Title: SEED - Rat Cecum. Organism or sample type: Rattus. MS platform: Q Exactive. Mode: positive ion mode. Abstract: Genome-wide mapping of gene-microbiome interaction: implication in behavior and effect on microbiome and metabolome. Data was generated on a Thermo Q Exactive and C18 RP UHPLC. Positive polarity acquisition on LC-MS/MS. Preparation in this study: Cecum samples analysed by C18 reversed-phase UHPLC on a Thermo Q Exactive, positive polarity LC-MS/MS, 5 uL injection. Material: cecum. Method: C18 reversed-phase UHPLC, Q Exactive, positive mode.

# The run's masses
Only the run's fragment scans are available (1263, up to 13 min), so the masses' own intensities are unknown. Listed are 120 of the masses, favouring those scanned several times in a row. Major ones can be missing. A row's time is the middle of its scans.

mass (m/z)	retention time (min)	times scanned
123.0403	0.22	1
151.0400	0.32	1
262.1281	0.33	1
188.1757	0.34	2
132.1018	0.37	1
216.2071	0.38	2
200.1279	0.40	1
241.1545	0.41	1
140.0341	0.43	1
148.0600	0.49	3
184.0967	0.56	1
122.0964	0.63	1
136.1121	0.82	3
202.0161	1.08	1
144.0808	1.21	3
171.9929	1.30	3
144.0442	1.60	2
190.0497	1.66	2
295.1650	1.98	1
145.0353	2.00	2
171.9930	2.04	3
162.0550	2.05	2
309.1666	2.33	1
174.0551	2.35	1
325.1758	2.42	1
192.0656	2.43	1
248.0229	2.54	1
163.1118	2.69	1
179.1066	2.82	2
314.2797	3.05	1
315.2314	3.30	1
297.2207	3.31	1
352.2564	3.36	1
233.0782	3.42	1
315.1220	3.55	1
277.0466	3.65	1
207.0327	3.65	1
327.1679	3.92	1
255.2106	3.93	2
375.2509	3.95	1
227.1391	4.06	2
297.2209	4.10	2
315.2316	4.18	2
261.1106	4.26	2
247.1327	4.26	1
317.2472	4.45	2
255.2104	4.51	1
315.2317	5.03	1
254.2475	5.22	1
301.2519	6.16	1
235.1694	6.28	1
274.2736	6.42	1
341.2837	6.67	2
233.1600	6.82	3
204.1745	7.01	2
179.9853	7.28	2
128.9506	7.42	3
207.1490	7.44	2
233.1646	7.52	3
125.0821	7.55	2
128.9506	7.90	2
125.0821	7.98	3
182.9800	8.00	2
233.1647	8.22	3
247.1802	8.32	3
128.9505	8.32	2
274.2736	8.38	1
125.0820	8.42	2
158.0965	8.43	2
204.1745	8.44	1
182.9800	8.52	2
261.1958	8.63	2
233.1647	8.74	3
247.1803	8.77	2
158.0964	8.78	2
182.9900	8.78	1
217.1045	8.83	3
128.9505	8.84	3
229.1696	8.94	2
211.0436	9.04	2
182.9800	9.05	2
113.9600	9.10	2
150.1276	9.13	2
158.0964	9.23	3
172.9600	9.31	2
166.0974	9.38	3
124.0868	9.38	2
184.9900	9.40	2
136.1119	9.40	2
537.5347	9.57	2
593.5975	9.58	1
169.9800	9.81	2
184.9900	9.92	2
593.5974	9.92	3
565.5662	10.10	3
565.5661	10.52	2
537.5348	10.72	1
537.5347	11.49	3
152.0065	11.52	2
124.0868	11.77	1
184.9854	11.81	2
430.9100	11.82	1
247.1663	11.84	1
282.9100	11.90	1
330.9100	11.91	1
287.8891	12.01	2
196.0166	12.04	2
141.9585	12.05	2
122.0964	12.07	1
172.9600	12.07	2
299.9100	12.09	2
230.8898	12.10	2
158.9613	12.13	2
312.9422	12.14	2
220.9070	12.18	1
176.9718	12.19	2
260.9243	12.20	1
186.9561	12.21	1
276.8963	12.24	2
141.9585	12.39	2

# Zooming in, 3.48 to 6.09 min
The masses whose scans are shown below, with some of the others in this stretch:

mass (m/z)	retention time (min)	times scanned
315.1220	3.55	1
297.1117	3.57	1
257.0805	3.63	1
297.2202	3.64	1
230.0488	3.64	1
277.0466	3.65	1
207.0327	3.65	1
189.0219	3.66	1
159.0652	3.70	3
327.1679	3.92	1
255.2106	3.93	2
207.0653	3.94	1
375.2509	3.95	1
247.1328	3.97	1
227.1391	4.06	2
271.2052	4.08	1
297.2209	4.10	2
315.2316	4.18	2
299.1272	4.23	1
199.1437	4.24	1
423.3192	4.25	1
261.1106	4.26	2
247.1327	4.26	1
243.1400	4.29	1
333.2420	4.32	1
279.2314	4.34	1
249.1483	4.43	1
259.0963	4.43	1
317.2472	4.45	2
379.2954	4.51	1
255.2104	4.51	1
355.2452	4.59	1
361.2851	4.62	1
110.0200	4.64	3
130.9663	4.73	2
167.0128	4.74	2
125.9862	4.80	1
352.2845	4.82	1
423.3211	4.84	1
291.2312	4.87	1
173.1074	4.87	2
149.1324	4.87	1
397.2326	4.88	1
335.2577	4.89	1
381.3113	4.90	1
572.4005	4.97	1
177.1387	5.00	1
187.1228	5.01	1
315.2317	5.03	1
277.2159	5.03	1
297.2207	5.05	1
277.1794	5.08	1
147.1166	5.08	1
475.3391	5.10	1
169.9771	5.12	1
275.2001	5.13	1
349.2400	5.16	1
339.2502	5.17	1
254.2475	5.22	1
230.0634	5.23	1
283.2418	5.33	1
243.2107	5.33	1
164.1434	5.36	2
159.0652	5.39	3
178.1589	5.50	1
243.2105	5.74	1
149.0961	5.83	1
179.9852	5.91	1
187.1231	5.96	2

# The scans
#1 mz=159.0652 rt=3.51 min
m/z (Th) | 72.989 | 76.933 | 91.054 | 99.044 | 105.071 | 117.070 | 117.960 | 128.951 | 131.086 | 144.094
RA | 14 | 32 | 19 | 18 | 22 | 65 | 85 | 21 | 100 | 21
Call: Precursor loses C2H4O2 to 99.044. Ion formula probably C7H11O4+. This scan alone may not settle the call.

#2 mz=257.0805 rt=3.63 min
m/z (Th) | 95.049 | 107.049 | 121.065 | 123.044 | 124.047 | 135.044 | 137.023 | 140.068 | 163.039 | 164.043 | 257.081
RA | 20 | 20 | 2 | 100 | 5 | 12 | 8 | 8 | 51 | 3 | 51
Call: Fragments: 163.039 C9H7O3+, 123.044 C7H7O2+, 107.049 C7H7O+, 95.049 C6H7O+. [M+H]+, C15H12O4, O=C1c2ccc(O)cc2OCC1c1ccc(O)cc1, Dihydrodaidzein [level 2]

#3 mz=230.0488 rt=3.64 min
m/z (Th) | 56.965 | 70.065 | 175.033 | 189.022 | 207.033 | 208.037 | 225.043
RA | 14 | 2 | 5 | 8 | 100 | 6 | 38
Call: Likely siloxane background ion.

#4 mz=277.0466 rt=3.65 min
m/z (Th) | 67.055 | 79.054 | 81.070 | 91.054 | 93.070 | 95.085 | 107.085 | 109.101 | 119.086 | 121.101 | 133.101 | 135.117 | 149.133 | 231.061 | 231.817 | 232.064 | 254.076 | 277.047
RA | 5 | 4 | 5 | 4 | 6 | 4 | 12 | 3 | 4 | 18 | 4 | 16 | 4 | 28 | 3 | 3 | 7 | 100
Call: Ion formula probably C15H10NaO4+. This ion alone may not settle the call.

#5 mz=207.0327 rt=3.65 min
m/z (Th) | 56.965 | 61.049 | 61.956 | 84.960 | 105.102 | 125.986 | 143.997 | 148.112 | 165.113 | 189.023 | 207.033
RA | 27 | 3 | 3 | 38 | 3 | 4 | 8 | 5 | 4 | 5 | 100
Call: Likely inorganic or metal-containing ion.

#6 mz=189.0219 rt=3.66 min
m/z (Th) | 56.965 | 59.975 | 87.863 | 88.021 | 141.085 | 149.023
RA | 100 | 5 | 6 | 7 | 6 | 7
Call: Likely inorganic or metal-containing ion.

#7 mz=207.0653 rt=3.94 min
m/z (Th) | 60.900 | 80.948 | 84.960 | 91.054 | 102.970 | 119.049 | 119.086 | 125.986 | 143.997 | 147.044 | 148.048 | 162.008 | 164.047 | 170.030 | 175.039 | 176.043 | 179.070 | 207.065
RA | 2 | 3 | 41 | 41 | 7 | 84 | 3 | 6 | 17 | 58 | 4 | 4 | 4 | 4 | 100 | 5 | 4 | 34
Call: Peaks explained: 175.039 C10H7O3+, 147.044 C9H7O2+, 119.049 C8H7O+. Ion formula C11H11O4+; adduct and structure open.

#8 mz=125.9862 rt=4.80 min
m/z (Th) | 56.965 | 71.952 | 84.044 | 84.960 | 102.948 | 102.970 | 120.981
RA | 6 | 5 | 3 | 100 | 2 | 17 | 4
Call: Probably not a sample metabolite as such: calcium adduct ion, CaC3H4NO2+.

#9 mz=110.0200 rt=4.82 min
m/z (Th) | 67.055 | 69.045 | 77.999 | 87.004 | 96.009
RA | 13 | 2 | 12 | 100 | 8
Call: Likely inorganic or metal-containing ion. This scan alone may not settle the call.

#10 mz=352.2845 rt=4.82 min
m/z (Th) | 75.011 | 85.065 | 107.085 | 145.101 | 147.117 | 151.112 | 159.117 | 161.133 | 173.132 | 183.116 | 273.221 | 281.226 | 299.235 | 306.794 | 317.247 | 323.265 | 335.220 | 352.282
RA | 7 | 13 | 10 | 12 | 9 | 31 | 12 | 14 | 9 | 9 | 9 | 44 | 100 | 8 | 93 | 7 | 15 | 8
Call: Precursor loses H2O + NH3 to 317.247. Peaks explained: 317.247 C21H33O2+, 281.226 C21H29+, 161.133 C12H17+, 151.112 C10H15O+. Ion formula C21H38NO3+; adduct and structure open. Likely class: Steroids and steroid derivatives.

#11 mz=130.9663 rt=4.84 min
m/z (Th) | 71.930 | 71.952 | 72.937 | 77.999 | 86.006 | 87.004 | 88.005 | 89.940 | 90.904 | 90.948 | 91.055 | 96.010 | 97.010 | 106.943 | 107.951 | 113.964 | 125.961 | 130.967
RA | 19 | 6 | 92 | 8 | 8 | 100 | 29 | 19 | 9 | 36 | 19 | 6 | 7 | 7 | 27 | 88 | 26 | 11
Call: Likely inorganic or metal-containing ion.

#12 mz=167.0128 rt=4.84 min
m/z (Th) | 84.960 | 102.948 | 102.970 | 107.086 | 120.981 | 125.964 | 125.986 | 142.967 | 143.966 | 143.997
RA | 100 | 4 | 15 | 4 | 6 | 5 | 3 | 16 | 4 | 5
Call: Likely inorganic or metal-containing ion.

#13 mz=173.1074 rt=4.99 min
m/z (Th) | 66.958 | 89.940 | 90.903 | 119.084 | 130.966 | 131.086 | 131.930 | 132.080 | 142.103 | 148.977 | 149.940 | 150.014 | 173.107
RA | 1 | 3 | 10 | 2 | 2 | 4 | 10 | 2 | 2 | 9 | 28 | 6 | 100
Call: Likely inorganic or metal-containing ion.

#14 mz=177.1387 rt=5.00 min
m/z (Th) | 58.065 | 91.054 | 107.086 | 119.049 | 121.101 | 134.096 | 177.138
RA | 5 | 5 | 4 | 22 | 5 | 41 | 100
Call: Fragment formulas: 134.096 C9H12N+, 91.054 C7H7+, 58.065 C3H8N+. C11H17N2+; most likely C11H16N2 as [M+H]+. No structure assigned.
Possible structures for C11H16N2 [M+H]+ (probability):
  1-(3-Methylphenyl)piperazine, Cc1cccc(N2CCNCC2)c1 20%
  1-(4-methylphenyl)piperazine, Cc1ccc(N2CCNCC2)cc1 5%
  Ortho-Methylphenylpiperazine, Cc1ccccc1N1CCNCC1 3%
  1-methyl-3-phenylpiperazine, CN1CCNC(c2ccccc2)C1 3%
  something else 69%

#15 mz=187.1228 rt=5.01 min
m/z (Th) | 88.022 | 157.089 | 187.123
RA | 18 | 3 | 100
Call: Ion formula probably C12H15N2+. This scan alone may not settle the call.

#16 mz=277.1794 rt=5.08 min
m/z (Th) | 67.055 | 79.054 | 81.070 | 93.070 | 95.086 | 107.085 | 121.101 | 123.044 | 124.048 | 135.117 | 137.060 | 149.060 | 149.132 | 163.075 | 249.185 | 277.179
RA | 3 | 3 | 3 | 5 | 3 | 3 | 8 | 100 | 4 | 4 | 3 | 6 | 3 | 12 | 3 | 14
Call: Fragments: 163.075 C10H11O2+, 123.044 C7H7O2+. Ion formula C17H25O3+; adduct and structure open.

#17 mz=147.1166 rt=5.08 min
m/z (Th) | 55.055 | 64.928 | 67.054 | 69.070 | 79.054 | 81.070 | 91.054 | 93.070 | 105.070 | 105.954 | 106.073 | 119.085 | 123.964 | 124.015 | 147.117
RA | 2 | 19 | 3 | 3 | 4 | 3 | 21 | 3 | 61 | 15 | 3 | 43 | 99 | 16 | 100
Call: Precursor loses C2H4 to 119.085, C3H6 to 105.070, C4H8 to 91.054. Fragment formulas: 119.085 C9H11+, 105.070 C8H9+, 91.054 C7H7+, 79.054 C6H7+. Ion formula probably C11H15+.

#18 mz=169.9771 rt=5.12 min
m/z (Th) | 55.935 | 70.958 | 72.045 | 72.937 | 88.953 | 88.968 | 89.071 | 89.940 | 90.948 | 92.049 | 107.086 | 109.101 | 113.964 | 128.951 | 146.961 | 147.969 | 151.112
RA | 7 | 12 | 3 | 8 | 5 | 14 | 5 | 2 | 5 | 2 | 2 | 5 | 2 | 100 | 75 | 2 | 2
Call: Likely inorganic or metal-containing ion.

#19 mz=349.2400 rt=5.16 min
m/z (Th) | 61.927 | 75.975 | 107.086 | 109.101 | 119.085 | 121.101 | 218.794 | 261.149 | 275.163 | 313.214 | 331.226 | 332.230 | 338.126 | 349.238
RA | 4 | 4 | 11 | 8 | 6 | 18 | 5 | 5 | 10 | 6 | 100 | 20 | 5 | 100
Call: Fragments with one fitting formula: 121.101 C9H13+, 109.101 C8H13+, 107.086 C8H11+.

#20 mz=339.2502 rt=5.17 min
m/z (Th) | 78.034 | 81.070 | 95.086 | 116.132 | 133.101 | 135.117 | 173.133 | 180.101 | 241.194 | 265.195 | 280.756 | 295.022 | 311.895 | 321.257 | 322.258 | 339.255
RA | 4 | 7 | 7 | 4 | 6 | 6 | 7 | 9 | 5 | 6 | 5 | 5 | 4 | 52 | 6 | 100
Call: Fragments with one fitting formula: 135.117 C10H15+, 133.101 C10H13+, 95.086 C7H11+, 81.070 C6H9+, 78.034 C5H4N+.

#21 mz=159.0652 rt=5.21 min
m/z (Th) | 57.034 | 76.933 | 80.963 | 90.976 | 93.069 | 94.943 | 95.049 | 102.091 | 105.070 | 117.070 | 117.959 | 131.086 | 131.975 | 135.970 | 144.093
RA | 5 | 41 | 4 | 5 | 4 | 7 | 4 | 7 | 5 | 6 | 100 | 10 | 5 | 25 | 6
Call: Likely inorganic or metal-containing ion. This scan alone may not settle the call.

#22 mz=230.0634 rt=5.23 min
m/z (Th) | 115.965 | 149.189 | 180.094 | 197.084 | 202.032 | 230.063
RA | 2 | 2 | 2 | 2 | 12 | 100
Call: Precursor loses C2H4 to 202.032. C13H12NOS+; most likely C13H11NOS as [M+H]+. No structure assigned.
Possible structures for C13H11NOS [M+H]+ (probability):
  6-(1H-indol-3-yl)-2,3-dihydrothiopyran-4-one, O=C1C=C(c2c[nH]c3ccccc23)SCC1 7%
  7-ethoxybenzo[f][1,3]benzothiazole, CCOc1ccc2cc3ncsc3cc2c1 3%
  something else 90%

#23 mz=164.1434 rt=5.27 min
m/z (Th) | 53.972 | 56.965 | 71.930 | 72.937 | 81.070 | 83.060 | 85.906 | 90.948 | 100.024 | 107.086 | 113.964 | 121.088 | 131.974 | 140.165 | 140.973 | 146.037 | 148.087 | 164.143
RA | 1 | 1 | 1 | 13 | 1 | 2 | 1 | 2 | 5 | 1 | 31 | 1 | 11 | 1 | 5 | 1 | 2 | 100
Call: Ion formula C11H18N+; adduct and structure open. This ion alone may not settle the call.

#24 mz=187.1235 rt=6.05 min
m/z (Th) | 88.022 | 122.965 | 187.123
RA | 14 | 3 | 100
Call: Ion formula C12H15N2+; adduct and structure open. This scan alone may not settle the call.

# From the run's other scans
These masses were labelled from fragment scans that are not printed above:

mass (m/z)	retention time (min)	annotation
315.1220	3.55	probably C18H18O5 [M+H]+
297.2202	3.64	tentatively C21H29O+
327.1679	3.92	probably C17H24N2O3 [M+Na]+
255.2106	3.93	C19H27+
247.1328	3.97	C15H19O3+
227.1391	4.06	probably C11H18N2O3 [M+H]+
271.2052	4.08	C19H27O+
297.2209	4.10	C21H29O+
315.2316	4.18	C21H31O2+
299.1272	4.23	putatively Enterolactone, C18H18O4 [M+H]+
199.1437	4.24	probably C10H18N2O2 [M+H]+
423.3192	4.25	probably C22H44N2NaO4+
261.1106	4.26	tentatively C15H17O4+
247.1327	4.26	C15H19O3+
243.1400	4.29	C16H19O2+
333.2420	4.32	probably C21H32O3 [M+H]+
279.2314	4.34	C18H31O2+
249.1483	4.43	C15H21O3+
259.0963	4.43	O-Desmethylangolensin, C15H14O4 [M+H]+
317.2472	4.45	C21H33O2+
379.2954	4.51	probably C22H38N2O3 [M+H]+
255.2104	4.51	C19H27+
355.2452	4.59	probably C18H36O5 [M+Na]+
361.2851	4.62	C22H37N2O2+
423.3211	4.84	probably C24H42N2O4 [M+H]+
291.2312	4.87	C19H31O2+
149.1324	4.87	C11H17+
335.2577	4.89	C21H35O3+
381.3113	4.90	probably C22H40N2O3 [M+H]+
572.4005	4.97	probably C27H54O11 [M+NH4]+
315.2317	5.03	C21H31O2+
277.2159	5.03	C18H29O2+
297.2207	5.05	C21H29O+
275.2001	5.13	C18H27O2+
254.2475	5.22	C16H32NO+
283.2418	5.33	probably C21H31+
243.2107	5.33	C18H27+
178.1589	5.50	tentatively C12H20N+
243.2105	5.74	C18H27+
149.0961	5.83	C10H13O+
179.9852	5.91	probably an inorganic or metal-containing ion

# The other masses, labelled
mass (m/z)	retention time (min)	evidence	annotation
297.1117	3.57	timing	probably [M+H-H2O]+ of the molecule that gives 315.1220 (C18H18O5)
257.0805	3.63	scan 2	putatively Dihydrodaidzein, C15H12O4 [M+H]+
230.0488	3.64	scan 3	probably a siloxane background ion
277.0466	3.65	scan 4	tentatively C15H10NaO4+
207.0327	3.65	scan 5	probably an inorganic or metal-containing ion
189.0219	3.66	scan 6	probably an inorganic or metal-containing ion
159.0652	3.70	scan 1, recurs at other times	tentatively C7H11O4+ (perhaps background, or a peak's tail)
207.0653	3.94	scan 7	C11H11O4+
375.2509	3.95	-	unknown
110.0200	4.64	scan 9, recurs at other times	probably an inorganic or metal-containing ion (perhaps background, or a peak's tail)
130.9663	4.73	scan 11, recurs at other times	probably an inorganic or metal-containing ion (perhaps background, or a peak's tail)
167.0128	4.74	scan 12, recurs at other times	probably an inorganic or metal-containing ion (perhaps background, or a peak's tail)
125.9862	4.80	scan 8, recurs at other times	probably a calcium adduct ion (perhaps background, or a peak's tail)
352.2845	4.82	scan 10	C21H38NO3+
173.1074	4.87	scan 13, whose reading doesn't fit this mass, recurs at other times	unknown (perhaps background, or a peak's tail)
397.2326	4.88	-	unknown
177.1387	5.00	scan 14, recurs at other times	probably C11H16N2 [M+H]+ (perhaps background, or a peak's tail)
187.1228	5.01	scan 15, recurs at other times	tentatively C12H15N2+ (perhaps background, or a peak's tail)
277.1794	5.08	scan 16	C17H25O3+
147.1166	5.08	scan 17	tentatively C11H15+
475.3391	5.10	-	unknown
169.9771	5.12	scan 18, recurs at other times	probably an inorganic or metal-containing ion (perhaps background, or a peak's tail)
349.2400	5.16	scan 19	unknown
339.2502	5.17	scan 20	unknown
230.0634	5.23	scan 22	probably C13H11NOS [M+H]+
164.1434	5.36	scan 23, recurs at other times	probably C11H18N+ (perhaps background, or a peak's tail)
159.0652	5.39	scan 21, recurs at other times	probably an inorganic or metal-containing ion (perhaps background, or a peak's tail)
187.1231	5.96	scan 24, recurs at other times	probably C12H15N2+ (perhaps background, or a peak's tail)

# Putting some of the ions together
- At 3.55 min, 2 masses probably come from one molecule, C18H18O5: 315.1220 [M+H]+ and 297.1117 [M+H-H2O]+.